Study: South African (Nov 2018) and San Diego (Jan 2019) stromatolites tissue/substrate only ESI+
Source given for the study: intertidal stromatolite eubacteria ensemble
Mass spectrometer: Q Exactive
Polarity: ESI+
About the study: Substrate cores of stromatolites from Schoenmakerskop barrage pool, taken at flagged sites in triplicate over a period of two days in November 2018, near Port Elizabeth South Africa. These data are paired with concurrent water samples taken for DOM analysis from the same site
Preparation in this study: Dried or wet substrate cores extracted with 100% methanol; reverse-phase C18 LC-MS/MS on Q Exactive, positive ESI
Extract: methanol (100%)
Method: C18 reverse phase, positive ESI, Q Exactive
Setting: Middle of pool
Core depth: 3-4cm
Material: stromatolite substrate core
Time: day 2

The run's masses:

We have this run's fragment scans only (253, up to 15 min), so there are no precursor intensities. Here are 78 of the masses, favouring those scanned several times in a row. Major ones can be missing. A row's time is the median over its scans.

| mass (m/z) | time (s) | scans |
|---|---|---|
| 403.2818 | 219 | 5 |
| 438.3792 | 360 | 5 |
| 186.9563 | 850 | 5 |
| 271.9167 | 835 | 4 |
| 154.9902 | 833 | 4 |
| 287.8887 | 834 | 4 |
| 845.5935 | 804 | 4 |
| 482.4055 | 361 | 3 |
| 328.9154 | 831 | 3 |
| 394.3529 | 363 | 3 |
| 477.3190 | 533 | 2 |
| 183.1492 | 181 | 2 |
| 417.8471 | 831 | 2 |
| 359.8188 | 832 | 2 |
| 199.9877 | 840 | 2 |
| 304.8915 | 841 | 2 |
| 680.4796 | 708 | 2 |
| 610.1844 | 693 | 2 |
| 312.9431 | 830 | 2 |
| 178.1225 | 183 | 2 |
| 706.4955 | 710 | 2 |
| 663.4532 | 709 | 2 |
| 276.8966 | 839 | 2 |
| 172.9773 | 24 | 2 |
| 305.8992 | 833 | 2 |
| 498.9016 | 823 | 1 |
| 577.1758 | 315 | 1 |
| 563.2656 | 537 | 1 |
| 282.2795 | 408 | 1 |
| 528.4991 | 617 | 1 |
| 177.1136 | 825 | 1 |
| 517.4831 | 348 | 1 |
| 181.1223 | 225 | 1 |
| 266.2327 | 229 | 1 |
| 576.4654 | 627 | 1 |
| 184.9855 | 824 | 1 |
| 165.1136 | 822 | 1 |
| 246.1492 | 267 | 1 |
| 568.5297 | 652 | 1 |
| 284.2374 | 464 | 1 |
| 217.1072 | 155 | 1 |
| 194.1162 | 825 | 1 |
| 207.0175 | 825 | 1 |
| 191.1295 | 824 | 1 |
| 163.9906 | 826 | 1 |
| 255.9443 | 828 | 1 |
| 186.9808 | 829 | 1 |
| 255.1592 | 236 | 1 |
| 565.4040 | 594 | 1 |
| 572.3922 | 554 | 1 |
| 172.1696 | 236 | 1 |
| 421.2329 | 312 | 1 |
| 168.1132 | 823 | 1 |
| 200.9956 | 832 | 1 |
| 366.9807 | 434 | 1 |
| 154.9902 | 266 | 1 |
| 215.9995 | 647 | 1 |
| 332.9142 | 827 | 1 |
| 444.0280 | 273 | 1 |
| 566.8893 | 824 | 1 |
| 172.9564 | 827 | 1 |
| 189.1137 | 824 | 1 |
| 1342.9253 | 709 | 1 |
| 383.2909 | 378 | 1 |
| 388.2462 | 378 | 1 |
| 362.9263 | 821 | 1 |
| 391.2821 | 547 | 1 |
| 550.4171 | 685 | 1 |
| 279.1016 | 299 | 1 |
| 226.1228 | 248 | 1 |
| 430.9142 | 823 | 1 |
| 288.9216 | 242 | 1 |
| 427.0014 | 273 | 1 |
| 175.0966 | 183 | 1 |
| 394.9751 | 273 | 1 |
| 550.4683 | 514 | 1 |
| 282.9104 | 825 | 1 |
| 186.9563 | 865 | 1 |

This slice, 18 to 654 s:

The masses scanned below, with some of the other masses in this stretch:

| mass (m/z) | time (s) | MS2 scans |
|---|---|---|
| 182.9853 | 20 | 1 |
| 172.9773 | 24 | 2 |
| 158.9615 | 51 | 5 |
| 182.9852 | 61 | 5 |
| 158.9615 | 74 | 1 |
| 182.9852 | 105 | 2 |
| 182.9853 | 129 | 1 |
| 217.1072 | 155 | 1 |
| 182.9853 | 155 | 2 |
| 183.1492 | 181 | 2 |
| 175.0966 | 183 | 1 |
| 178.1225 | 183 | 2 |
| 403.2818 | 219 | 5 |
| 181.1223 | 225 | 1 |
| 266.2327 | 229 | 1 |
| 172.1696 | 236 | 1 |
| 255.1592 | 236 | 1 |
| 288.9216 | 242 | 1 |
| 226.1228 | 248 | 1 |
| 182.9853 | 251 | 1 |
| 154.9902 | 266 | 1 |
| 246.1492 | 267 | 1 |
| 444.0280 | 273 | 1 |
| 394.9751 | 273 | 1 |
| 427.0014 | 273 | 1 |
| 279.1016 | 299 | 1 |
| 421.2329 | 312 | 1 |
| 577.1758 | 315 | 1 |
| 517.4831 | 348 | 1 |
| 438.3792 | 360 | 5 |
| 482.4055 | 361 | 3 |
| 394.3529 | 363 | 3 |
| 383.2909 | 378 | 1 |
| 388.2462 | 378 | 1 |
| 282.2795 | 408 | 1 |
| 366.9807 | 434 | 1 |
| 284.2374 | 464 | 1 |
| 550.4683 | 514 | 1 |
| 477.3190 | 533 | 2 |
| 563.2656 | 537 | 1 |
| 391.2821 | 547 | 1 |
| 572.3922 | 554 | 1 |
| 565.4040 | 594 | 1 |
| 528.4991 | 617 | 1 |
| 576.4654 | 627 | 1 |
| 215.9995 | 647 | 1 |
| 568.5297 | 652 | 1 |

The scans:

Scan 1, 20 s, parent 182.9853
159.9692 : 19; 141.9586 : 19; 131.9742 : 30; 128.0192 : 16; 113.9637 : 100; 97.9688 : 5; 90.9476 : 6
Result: Reads as inorganic or metal-containing ion. Estimated probability 0.80.

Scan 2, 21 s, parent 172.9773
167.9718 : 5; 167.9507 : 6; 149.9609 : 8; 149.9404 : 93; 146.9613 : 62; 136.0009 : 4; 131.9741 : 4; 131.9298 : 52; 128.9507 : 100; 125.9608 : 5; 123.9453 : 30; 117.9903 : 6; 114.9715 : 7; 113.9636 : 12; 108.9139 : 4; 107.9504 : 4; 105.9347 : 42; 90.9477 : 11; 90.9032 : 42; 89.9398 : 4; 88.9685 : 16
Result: Reads as inorganic or metal-containing ion. Estimated probability 0.80.

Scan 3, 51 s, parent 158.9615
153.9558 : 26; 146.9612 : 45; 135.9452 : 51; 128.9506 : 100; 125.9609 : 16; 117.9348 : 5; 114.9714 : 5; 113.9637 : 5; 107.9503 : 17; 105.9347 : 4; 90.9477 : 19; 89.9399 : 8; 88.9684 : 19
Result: Reads as salt cluster ion. Estimated probability 0.80.

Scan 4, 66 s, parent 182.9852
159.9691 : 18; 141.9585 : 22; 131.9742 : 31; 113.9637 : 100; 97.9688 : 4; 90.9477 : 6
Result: Reads as inorganic or metal-containing ion. Estimated probability 0.80.

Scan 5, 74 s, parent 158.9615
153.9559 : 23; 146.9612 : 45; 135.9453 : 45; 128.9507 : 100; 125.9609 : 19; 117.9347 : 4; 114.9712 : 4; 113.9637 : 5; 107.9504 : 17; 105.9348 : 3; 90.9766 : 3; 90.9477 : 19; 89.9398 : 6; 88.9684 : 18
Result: Reads as salt cluster ion. Estimated probability 0.80.

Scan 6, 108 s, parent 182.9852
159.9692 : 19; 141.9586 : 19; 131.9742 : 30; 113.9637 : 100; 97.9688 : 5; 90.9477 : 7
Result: Reads as inorganic or metal-containing ion. Estimated probability 0.80.

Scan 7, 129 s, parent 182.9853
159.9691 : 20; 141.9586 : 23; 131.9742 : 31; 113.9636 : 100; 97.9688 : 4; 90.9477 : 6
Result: Reads as inorganic or metal-containing ion. Estimated probability 0.80.

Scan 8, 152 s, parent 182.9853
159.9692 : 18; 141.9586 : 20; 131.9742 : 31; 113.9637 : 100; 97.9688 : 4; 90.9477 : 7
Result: Reads as inorganic or metal-containing ion. Estimated probability 0.80.

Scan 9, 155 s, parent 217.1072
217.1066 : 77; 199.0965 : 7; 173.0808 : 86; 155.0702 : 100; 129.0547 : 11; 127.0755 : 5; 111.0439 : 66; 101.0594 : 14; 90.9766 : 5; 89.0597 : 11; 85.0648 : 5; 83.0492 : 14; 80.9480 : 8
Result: Fragments: 173.0808 C8H13O4+, 155.0702 C8H11O3+. [M+H]+ of C10H16O5; best candidate, uncertain: Lactone G (AA-DEG), O=C1CCCCC(=O)OCCOCCO1. Estimated probability 0.62.
Possible structures for C10H16O5 [M+H]+ (probability): Lactone G (AA-DEG), O=C1CCCCC(=O)OCCOCCO1 62%; not listed 38%

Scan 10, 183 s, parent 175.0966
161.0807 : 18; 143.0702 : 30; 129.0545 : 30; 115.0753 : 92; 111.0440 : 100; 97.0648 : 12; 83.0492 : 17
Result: Neutral losses: CH4O to 143.0702, C2H6O to 129.0545, C2H4O2 to 115.0753. Assigned product ions: 129.0545 C6H9O3+, 115.0753 C6H11O2+, 111.0440 C6H7O2+. Likely Dimethyl adipate, COC(=O)CCCCC(=O)OC (C8H14O4, [M+H]+). Estimated probability 0.75.
Possible structures for C8H14O4 [M+H]+ (probability): Dimethyl adipate, COC(=O)CCCCC(=O)OC 75%; not listed 25%

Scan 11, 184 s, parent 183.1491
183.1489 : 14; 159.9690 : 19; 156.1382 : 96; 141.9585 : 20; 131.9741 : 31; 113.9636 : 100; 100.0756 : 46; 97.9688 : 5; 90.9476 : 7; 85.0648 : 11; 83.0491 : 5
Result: Neutral losses: HCN to 156.1382. Best ion formula, uncertain: C10H19N2O+. A better scan would help confirm this. Some main peaks are unassigned, so the spectrum may be mixed.

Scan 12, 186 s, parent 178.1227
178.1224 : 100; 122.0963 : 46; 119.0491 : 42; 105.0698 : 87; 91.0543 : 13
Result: Neutral losses: C3H9N to 119.0491. Assigned ions: 122.0963 C8H12N+, 119.0491 C8H7O+, 105.0698 C8H9+. Likely N-Phenethylpropionamide, CCC(=O)NCCc1ccccc1 (C11H15NO, [M+H]+). Estimated probability 0.76. Class: Benzene and substituted derivatives.
Possible structures for C11H15NO [M+H]+ (probability): N-Phenethylpropionamide, CCC(=O)NCCc1ccccc1 76%; not listed 24%

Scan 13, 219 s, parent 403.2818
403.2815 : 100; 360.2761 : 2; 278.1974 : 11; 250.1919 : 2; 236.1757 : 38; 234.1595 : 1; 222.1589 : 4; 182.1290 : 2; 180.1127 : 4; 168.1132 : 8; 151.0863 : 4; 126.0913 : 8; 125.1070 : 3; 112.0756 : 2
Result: Unassigned.

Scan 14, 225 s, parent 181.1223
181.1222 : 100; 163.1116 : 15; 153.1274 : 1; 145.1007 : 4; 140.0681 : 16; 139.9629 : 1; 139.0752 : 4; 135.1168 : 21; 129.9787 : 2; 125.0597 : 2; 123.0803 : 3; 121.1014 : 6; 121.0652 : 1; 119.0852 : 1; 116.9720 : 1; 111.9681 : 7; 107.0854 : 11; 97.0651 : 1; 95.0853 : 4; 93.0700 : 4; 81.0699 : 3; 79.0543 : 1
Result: Neutral losses: H2O to 163.1116, C3H6 to 139.0752, CH2O2 to 135.1168, C2H4O2 to 121.1014. Fragments: 163.1116 C11H15O+, 135.1168 C10H15+, 107.0854 C8H11+. Likely Dihydroactinidiolide, CC1(C)CCCC2(C)OC(=O)C=C12 (C11H16O2, [M+H]+). Estimated probability 0.81.
Possible structures for C11H16O2 [M+H]+ (probability): Dihydroactinidiolide, CC1(C)CCCC2(C)OC(=O)C=C12 81%; not listed 19%

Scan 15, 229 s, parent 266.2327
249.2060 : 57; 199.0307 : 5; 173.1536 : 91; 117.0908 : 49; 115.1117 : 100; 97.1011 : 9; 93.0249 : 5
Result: Neutral losses: NH3 to 249.2060. Peaks explained: 249.2060 C13H29O4+, 173.1536 C10H21O2+, 117.0908 C6H13O2+, 115.1117 C7H15O+, 97.1011 C7H13+. Likely Tri(propylene glycol) butyl ether, CCCCOCC(C)OCC(C)OCC(C)O (C13H28O4, [M+NH4]+). Estimated probability 0.71. Class: Organooxygen compounds.
Possible structures for C13H28O4 [M+NH4]+ (probability): Tri(propylene glycol) butyl ether, CCCCOCC(C)OCC(C)OCC(C)O 71%; 3-[3-(3-butoxypropoxy)propoxy]propan-1-ol, CCCCOCCCOCCCOCCCO 8%; not listed 21%

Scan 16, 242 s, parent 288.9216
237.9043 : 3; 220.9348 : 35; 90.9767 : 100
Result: Reads as inorganic or metal-containing ion. Estimated probability 0.65.

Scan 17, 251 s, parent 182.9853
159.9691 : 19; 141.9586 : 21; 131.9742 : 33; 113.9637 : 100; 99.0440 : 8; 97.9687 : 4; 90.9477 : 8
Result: Reads as inorganic or metal-containing ion. Estimated probability 0.80.

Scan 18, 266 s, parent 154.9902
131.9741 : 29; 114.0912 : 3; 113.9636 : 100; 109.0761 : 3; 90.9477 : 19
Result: Reads as inorganic or metal-containing ion. Estimated probability 0.80.

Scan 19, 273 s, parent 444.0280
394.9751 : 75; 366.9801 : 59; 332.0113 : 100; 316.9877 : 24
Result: Reads as inorganic or metal-containing ion. Estimated probability 0.80.

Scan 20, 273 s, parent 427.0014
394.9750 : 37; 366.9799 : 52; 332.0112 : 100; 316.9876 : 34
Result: Neutral losses: CH4O to 394.9750, C2H4O2 to 366.9799.

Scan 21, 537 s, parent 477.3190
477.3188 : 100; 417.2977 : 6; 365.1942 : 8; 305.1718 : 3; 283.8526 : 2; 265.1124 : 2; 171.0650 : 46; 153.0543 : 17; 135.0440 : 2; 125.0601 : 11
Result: Neutral losses: C2H4O2 to 417.2977. Fragments: 365.1942 C18H30NaO6+, 171.0650 C8H11O4+, 153.0543 C8H9O3+, 125.0601 C7H9O2+. C26H46NaO6+; most likely C26H46O6 as [M+Na]+. No structure assigned. Estimated probability 0.89.
Possible structures for C26H46O6 [M+Na]+ (probability): CCCCC(CC)COC(=O)C1CCC(OC(C)=O)CC1C(=O)OCC(CC)CCCC (in silico) 6%; CCCCC(CC)COC(=O)C1CC(OC(C)=O)CC(C(=O)OCC(CC)CCCC)C1 (in silico) 4%; not listed 90%

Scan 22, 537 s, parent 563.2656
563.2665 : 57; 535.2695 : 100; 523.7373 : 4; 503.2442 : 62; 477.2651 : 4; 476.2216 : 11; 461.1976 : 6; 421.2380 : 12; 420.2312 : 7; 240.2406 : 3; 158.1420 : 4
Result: Neutral losses: CO to 535.2695, C2H4O2 to 503.2442. Fragments: 535.2695 C33H35N4O3+, 503.2442 C32H31N4O2+, 476.2216 C32H30NO3+, 420.2312 C30H30NO+. Best ion formula, uncertain: C34H35N4O4+. Estimated probability 0.82.
Possible structures for C34H34N4O4 [M+H]+ (probability): C=CC1=C(C)c2cc3[nH]c(cc4nc(cc5[nH]c(cc1n2)c(C)c5CCC(=O)O)C(CCOC=O)=C4C)c(C)c3C=C 20%; not listed 80%

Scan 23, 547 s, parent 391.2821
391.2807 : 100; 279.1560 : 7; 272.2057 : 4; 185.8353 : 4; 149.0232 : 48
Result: Ion formula C22H40NaO4+; adduct and structure open.

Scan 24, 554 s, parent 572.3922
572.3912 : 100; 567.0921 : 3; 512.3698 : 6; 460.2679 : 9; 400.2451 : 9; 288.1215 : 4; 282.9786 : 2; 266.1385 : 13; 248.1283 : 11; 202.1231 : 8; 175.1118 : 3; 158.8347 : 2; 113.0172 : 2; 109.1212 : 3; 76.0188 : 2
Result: Neutral losses: C2H4O2 to 512.3698. Ranked ion formulas (unconfirmed): C27H59NO9P+, score 0.44; C32H55NNaO6+, score 0.09.

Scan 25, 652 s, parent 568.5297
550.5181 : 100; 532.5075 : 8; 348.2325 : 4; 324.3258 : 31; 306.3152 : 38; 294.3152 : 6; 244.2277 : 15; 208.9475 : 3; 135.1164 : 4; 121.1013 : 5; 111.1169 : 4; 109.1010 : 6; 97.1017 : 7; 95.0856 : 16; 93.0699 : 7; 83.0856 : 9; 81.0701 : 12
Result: Neutral losses: H2O to 550.5181. Fragment formulas: 550.5181 C35H68NO3+, 306.3152 C21H40N+. A weak lead: Cer 35:1;O3, C35H69NO4, [M+H]+. Estimated probability 0.57.

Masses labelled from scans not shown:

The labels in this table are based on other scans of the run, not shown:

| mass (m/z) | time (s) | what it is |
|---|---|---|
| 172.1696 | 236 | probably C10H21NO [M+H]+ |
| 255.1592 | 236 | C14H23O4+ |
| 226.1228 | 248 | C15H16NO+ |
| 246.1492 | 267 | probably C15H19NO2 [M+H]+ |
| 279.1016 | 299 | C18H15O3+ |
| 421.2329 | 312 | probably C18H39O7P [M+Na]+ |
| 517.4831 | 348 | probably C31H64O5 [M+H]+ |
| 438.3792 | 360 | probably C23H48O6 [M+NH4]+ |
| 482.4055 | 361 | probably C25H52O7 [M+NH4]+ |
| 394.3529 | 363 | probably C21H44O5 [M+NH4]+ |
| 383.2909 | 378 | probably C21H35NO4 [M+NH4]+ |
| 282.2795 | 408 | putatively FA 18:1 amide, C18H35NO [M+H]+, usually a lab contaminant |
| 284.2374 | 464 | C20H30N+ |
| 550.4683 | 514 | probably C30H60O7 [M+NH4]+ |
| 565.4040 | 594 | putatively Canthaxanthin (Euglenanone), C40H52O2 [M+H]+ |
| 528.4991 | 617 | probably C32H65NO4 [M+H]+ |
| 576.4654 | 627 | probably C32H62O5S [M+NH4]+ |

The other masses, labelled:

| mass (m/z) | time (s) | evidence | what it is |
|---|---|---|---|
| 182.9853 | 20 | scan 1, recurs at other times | probably an inorganic or metal-containing ion (perhaps background, or a peak's tail) |
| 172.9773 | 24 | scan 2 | probably an inorganic or metal-containing ion |
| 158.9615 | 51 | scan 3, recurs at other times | probably a salt cluster ion (perhaps background, or a peak's tail) |
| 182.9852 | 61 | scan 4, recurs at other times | probably an inorganic or metal-containing ion (perhaps background, or a peak's tail) |
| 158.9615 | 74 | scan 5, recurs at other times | probably a salt cluster ion (perhaps background, or a peak's tail) |
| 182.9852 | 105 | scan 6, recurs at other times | probably an inorganic or metal-containing ion (perhaps background, or a peak's tail) |
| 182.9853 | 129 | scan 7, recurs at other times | probably an inorganic or metal-containing ion (perhaps background, or a peak's tail) |
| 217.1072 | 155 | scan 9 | tentatively Lactone G (AA-DEG), C10H16O5 [M+H]+, usually a lab contaminant |
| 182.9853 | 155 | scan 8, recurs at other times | probably an inorganic or metal-containing ion (perhaps background, or a peak's tail) |
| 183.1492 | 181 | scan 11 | tentatively C10H19N2O+ (the spectrum may be mixed) |
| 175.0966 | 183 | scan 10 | likely Dimethyl adipate, C8H14O4 [M+H]+, usually a lab contaminant |
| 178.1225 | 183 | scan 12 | likely N-Phenethylpropionamide, C11H15NO [M+H]+ |
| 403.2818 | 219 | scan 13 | unknown |
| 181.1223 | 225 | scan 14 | likely Dihydroactinidiolide, C11H16O2 [M+H]+ |
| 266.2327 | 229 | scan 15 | likely Tri(propylene glycol) butyl ether, C13H28O4 [M+NH4]+, usually a lab contaminant |
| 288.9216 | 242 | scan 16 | probably an inorganic or metal-containing ion |
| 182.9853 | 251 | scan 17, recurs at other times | probably an inorganic or metal-containing ion (perhaps background, or a peak's tail) |
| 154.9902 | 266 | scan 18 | probably an inorganic or metal-containing ion |
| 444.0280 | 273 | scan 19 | probably an inorganic or metal-containing ion |
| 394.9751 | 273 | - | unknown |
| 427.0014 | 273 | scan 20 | unknown |
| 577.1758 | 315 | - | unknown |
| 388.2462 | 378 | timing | probably [M+Na]+ of the molecule that gives 383.2909 (C21H35NO4) |
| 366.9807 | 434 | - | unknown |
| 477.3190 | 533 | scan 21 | probably C26H46O6 [M+Na]+ |
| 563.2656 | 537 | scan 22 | tentatively C34H35N4O4+ |
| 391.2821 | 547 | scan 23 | probably C22H40NaO4+ |
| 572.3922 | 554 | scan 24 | unknown |
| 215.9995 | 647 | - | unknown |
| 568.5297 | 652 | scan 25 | tentatively Cer 35:1;O3, C35H69NO4 [M+H]+ |

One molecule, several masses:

- At 378 s, 2 masses probably come from one molecule, C21H35NO4: 383.2909 [M+NH4]+ and 388.2462 [M+Na]+.